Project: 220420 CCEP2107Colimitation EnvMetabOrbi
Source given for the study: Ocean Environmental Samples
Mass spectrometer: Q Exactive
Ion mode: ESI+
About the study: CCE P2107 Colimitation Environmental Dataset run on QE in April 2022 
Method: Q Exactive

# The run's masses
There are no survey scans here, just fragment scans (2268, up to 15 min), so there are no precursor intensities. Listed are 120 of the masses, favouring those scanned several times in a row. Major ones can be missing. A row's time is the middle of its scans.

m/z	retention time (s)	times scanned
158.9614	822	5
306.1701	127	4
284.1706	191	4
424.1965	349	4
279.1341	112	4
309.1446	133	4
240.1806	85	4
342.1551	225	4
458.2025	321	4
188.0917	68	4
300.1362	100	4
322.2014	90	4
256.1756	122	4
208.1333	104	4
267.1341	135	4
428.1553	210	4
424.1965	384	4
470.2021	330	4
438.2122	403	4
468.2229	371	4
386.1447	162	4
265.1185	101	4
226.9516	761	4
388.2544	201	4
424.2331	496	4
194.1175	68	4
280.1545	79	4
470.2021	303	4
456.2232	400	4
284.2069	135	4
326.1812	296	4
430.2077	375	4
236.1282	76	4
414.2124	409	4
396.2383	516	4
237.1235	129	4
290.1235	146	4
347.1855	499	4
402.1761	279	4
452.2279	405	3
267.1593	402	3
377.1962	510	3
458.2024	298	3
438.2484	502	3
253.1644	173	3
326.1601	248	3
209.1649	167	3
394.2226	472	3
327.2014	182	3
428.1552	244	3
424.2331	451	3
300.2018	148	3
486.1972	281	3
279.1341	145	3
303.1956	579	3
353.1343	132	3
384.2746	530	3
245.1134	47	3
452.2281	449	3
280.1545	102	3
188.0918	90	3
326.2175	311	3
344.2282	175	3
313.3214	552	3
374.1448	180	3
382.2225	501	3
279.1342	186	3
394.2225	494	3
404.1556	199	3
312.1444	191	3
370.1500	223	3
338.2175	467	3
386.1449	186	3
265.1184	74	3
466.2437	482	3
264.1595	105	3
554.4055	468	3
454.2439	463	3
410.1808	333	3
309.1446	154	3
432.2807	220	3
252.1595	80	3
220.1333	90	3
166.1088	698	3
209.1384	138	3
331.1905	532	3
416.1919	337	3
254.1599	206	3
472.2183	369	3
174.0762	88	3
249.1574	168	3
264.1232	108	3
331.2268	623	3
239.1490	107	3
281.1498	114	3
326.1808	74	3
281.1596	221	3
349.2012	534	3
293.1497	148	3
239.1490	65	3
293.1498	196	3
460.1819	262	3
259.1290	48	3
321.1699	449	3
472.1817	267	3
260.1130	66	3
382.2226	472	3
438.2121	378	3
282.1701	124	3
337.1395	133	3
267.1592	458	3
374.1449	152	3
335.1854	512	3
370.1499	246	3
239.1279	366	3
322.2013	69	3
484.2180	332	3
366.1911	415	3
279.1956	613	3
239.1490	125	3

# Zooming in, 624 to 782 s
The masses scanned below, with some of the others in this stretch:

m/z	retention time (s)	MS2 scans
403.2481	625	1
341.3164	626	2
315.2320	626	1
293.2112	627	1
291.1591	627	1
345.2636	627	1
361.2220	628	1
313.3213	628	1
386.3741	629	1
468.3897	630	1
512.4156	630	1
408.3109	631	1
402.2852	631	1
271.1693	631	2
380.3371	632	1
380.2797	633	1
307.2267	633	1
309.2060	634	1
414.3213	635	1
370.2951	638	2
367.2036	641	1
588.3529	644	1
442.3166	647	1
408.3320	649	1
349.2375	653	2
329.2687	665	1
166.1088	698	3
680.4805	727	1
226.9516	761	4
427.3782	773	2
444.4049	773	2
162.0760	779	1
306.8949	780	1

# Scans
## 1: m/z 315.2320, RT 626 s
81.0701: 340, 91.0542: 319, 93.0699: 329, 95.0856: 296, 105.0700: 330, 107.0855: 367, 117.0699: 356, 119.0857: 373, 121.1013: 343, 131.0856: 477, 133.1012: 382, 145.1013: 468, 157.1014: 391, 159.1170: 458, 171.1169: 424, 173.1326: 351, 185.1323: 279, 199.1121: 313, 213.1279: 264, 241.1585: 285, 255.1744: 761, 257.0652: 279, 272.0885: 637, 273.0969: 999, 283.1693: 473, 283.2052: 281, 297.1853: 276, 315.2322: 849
Ion formula C21H31O2+; adduct and structure open. Confidence 0.99.
Peak assignments: m/z 81.0701 C6H9+; m/z 91.0542 C7H7+; m/z 93.0699 C7H9+; m/z 95.0856 C7H11+; m/z 105.0700 C8H9+; m/z 107.0855 C8H11+; m/z 117.0699 C9H9+; m/z 119.0857 C9H11+; m/z 121.1013 C9H13+; m/z 131.0856 C10H11+; m/z 133.1012 C10H13+; m/z 145.1013 C11H13+; m/z 157.1014 C12H13+; m/z 159.1170 C12H15+; m/z 171.1169 C13H15+; m/z 173.1326 C13H17+; m/z 185.1323 C14H17+; m/z 199.1121 C14H15O+; m/z 213.1279 C15H17O+; m/z 241.1585 C17H21O+; m/z 255.1744 C18H23O+; m/z 283.2052 C20H27O+; m/z 315.2322 precursor

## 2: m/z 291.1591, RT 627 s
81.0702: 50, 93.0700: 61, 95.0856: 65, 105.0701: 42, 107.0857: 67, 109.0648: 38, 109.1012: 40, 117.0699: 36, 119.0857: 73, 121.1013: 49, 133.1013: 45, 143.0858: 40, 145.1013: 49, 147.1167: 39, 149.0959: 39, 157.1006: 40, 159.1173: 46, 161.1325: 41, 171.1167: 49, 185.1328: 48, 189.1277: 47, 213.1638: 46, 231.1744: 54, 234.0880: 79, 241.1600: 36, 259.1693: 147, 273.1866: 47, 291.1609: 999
C17H23O4+; most likely C17H22O4 as [M+H]+. No structure assigned. Confidence 0.92.
Peak assignments: m/z 81.0702 C6H9+; m/z 93.0700 C7H9+; m/z 95.0856 C7H11+; m/z 105.0701 C8H9+; m/z 107.0857 C8H11+; m/z 109.0648 C7H9O+; m/z 109.1012 C8H13+; m/z 117.0699 C9H9+; m/z 119.0857 C9H11+; m/z 121.1013 C9H13+; m/z 133.1013 C10H13+; m/z 143.0858 C11H11+; m/z 145.1013 C11H13+; m/z 147.1167 C11H15+; m/z 149.0959 C10H13O+; m/z 157.1006 C12H13+; m/z 159.1173 C12H15+; m/z 161.1325 C12H17+; m/z 171.1167 C13H15+; m/z 185.1328 C14H17+; m/z 189.1277 C13H17O+; m/z 213.1638 C16H21+; m/z 234.0880 C13H14O4+•; m/z 291.1609 precursor

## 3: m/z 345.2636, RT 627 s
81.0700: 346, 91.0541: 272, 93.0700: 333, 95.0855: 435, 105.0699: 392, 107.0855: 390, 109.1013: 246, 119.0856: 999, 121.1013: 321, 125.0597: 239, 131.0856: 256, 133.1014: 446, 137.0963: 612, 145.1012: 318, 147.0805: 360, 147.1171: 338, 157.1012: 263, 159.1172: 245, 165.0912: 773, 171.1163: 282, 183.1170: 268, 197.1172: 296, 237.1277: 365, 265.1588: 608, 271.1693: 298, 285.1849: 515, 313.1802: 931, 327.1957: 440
Tentative composition C19H37O5+. Confidence 0.80.
Peak assignments: m/z 81.0700 C6H9+; m/z 91.0541 C7H7+; m/z 93.0700 C7H9+; m/z 95.0855 C7H11+; m/z 105.0699 C8H9+; m/z 107.0855 C8H11+; m/z 109.1013 C8H13+; m/z 119.0856 C9H11+; m/z 121.1013 C9H13+; m/z 125.0597 C7H9O2+; m/z 131.0856 C10H11+; m/z 133.1014 C10H13+; m/z 137.0963 C9H13O+; m/z 145.1012 C11H13+; m/z 147.0805 C10H11O+; m/z 147.1171 C11H15+; m/z 157.1012 C12H13+; m/z 159.1172 C12H15+; m/z 165.0912 C10H13O2+; m/z 171.1163 C13H15+; m/z 183.1170 C14H15+

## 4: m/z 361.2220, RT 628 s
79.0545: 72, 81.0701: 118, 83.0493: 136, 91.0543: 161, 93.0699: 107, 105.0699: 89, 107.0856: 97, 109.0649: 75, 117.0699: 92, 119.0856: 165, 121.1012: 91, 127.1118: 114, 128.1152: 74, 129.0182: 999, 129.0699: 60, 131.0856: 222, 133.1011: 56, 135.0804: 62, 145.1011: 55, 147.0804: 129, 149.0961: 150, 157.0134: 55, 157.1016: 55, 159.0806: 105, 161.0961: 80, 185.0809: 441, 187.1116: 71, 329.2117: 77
Tentatively Tributyl citrate, CCCCOC(=O)CC(O)(CC(=O)OCCCC)C(=O)OCCCC or a related isomer (C18H32O7, [M+H]+). Confidence 0.67.
Peak assignments: m/z 79.0545 C6H7+; m/z 81.0701 C6H9+; m/z 83.0493 C5H7O+; m/z 91.0543 C7H7+; m/z 93.0699 C7H9+; m/z 105.0699 C8H9+; m/z 107.0856 C8H11+; m/z 109.0649 C7H9O+; m/z 117.0699 C9H9+; m/z 119.0856 C9H11+; m/z 121.1012 C9H13+; m/z 127.1118 C8H15O+; m/z 129.0182 C5H5O4+; m/z 129.0699 C10H9+; m/z 131.0856 C10H11+; m/z 133.1011 C10H13+; m/z 135.0804 C9H11O+; m/z 145.1011 C11H13+; m/z 147.0804 C10H11O+; m/z 149.0961 C10H13O+; m/z 157.0134 C6H5O5+; m/z 157.1016 C12H13+; m/z 159.0806 C11H11O+; m/z 161.0961 C11H13O+; m/z 185.0809 C9H13O4+; m/z 187.1116 C13H15O+

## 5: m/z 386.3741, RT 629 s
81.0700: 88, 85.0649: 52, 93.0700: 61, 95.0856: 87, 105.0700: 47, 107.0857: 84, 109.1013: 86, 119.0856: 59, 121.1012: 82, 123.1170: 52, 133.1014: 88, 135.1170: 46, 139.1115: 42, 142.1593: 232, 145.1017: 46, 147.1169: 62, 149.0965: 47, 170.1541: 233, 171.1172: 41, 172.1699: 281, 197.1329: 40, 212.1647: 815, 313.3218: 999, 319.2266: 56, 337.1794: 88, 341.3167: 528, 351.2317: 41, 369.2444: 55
Tentative composition C22H48N3O2+. Confidence 0.85.
Peak assignments: m/z 81.0700 C6H9+; m/z 85.0649 C5H9O+; m/z 93.0700 C7H9+; m/z 95.0856 C7H11+; m/z 105.0700 C8H9+; m/z 107.0857 C8H11+; m/z 109.1013 C8H13+; m/z 119.0856 C9H11+; m/z 121.1012 C9H13+; m/z 123.1170 C9H15+; m/z 133.1014 C10H13+; m/z 135.1170 C10H15+; m/z 139.1115 C9H15O+; m/z 142.1593 C9H20N+; m/z 145.1017 C11H13+; m/z 147.1169 C11H15+; m/z 149.0965 C10H13O+; m/z 170.1541 C10H20NO+; m/z 171.1172 C13H15+; m/z 172.1699 C10H22NO+; m/z 212.1647 C12H22NO2+; m/z 313.3218 C19H41N2O+; m/z 341.3167 C20H41N2O2+

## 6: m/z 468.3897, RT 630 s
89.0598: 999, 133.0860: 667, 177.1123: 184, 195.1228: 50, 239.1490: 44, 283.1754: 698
C24H54NO7+; most likely C24H50O7 as [M+NH4]+. No structure assigned. Confidence 0.84. Likely class: Organooxygen compounds.
Candidates for C24H50O7 [M+NH4]+, with the chance of each: 29% Hexaethylene glycol monododecyl ether, CCCCCCCCCCCCOCCOCCOCCOCCOCCOCCO; 5% CCCCCCCCCCC(C)OCCOCCOCCOCCOCCOCCO (in silico); 66% something else
Peak assignments: m/z 195.1228 C8H19O5+; m/z 239.1490 C10H23O6+; m/z 283.1754 C12H27O7+

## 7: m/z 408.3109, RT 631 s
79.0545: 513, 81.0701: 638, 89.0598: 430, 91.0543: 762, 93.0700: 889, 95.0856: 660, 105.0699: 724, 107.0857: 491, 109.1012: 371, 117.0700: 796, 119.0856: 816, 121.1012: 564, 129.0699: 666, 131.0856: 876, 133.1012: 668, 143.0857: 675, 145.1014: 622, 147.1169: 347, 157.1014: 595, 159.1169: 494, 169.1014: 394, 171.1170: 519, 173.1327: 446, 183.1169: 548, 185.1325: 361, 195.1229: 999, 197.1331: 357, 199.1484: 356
C24H42NO4+; most likely C24H38O4 as [M+NH4]+. No structure assigned. Confidence 0.91.
Peak assignments: m/z 79.0545 C6H7+; m/z 81.0701 C6H9+; m/z 91.0543 C7H7+; m/z 93.0700 C7H9+; m/z 95.0856 C7H11+; m/z 105.0699 C8H9+; m/z 107.0857 C8H11+; m/z 109.1012 C8H13+; m/z 117.0700 C9H9+; m/z 119.0856 C9H11+; m/z 121.1012 C9H13+; m/z 129.0699 C10H9+; m/z 131.0856 C10H11+; m/z 133.1012 C10H13+; m/z 143.0857 C11H11+; m/z 145.1014 C11H13+; m/z 147.1169 C11H15+; m/z 157.1014 C12H13+; m/z 159.1169 C12H15+; m/z 169.1014 C13H13+; m/z 171.1170 C13H15+; m/z 173.1327 C13H17+; m/z 183.1169 C14H15+; m/z 185.1325 C14H17+; m/z 197.1331 C15H17+; m/z 199.1484 C15H19+

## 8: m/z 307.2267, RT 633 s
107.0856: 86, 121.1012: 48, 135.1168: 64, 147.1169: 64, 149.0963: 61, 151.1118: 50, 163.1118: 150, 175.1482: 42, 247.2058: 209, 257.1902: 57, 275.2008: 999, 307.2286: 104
C19H31O3+; most likely C19H30O3 as [M+H]+. No structure assigned. This scan alone may not settle the call. Confidence 0.85.
Peak assignments: m/z 107.0856 C8H11+; m/z 121.1012 C9H13+; m/z 135.1168 C10H15+; m/z 147.1169 C11H15+; m/z 149.0963 C10H13O+; m/z 151.1118 C10H15O+; m/z 163.1118 C11H15O+; m/z 175.1482 C13H19+; m/z 247.2058 C17H27O+; m/z 257.1902 C18H25O+; m/z 275.2008 C18H27O2+; m/z 307.2286 precursor

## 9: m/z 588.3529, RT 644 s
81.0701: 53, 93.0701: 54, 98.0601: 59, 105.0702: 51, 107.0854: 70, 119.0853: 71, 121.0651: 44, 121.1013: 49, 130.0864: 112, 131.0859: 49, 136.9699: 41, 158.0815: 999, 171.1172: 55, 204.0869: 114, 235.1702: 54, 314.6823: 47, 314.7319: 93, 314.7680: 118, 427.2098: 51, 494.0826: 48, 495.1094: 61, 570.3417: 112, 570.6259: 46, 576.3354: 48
Losses from the precursor: H2O to 570.3417. Tentative formulas, best first: C33H50NO8+, score 0.89. The first would be C33H49NO8 as [M+H]+. If C33H50NO8+: assigned ions: 570.3417 C33H48NO7+, 235.1702 C15H23O2+, 204.0869 C8H14NO5+, 171.1172 C13H15+, 158.0815 C7H12NO3+, 131.0859 C10H11+, 130.0864 C6H12NO2+, 121.1013 C9H13+, 121.0651 C8H9O+, 119.0853 C9H11+, 107.0854 C8H11+, 105.0702 C8H9+, 98.0601 C5H8NO+, 93.0701 C7H9+, 81.0701 C6H9+.

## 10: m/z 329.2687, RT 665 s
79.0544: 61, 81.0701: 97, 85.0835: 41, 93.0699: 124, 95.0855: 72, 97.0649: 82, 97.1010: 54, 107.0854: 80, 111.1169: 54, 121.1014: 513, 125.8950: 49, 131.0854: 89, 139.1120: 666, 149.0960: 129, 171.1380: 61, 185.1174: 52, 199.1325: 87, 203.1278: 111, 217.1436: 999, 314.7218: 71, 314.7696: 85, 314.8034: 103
Tentatively 10-O-hexyl 1-O-propyl decanedioate, CCCCCCOC(=O)CCCCCCCCC(=O)OCCC or a related isomer (C19H36O4, [M+H]+). Confidence 0.51. Likely class: Fatty Acyls.
Peak assignments: m/z 79.0544 C6H7+; m/z 81.0701 C6H9+; m/z 93.0699 C7H9+; m/z 95.0855 C7H11+; m/z 97.0649 C6H9O+; m/z 97.1010 C7H13+; m/z 107.0854 C8H11+; m/z 111.1169 C8H15+; m/z 121.1014 C9H13+; m/z 131.0854 C10H11+; m/z 139.1120 C9H15O+; m/z 149.0960 C10H13O+; m/z 171.1380 C10H19O2+; m/z 185.1174 C10H17O3+; m/z 199.1325 C11H19O3+; m/z 203.1278 C10H19O4+; m/z 217.1436 C11H21O4+

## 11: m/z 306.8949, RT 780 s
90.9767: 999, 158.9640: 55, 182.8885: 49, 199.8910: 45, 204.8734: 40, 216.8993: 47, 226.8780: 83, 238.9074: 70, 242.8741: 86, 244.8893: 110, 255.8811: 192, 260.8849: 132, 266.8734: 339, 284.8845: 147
Reads as inorganic or metal-containing ion. Confidence 0.80.

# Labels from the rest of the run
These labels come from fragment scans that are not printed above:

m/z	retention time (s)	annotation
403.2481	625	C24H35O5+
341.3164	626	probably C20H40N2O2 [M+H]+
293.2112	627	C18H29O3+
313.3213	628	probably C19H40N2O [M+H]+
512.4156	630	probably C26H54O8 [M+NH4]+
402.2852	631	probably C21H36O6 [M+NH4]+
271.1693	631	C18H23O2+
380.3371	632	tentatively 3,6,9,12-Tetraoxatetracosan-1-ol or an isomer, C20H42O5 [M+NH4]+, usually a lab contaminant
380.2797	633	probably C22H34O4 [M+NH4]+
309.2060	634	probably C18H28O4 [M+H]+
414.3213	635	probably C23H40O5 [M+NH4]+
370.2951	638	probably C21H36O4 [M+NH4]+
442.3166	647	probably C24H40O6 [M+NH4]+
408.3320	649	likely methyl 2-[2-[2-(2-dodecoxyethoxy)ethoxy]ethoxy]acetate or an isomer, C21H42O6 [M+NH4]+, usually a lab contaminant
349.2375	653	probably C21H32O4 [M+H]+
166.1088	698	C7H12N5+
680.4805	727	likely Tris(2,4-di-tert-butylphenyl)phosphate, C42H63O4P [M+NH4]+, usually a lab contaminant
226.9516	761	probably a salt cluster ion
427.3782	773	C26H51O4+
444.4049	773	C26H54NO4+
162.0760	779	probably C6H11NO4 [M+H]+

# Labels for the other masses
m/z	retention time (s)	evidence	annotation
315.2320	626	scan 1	C21H31O2+
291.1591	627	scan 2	probably C17H22O4 [M+H]+
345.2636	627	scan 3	tentatively C19H37O5+
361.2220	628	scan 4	tentatively Tributyl citrate or an isomer, C18H32O7 [M+H]+, usually a lab contaminant
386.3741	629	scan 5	tentatively C22H48N3O2+
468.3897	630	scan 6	probably C24H50O7 [M+NH4]+
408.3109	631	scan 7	probably C24H38O4 [M+NH4]+
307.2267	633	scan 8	probably C19H30O3 [M+H]+
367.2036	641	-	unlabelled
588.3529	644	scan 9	unlabelled
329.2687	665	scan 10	tentatively 10-O-hexyl 1-O-propyl decanedioate or an isomer, C19H36O4 [M+H]+
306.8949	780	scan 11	probably an inorganic or metal-containing ion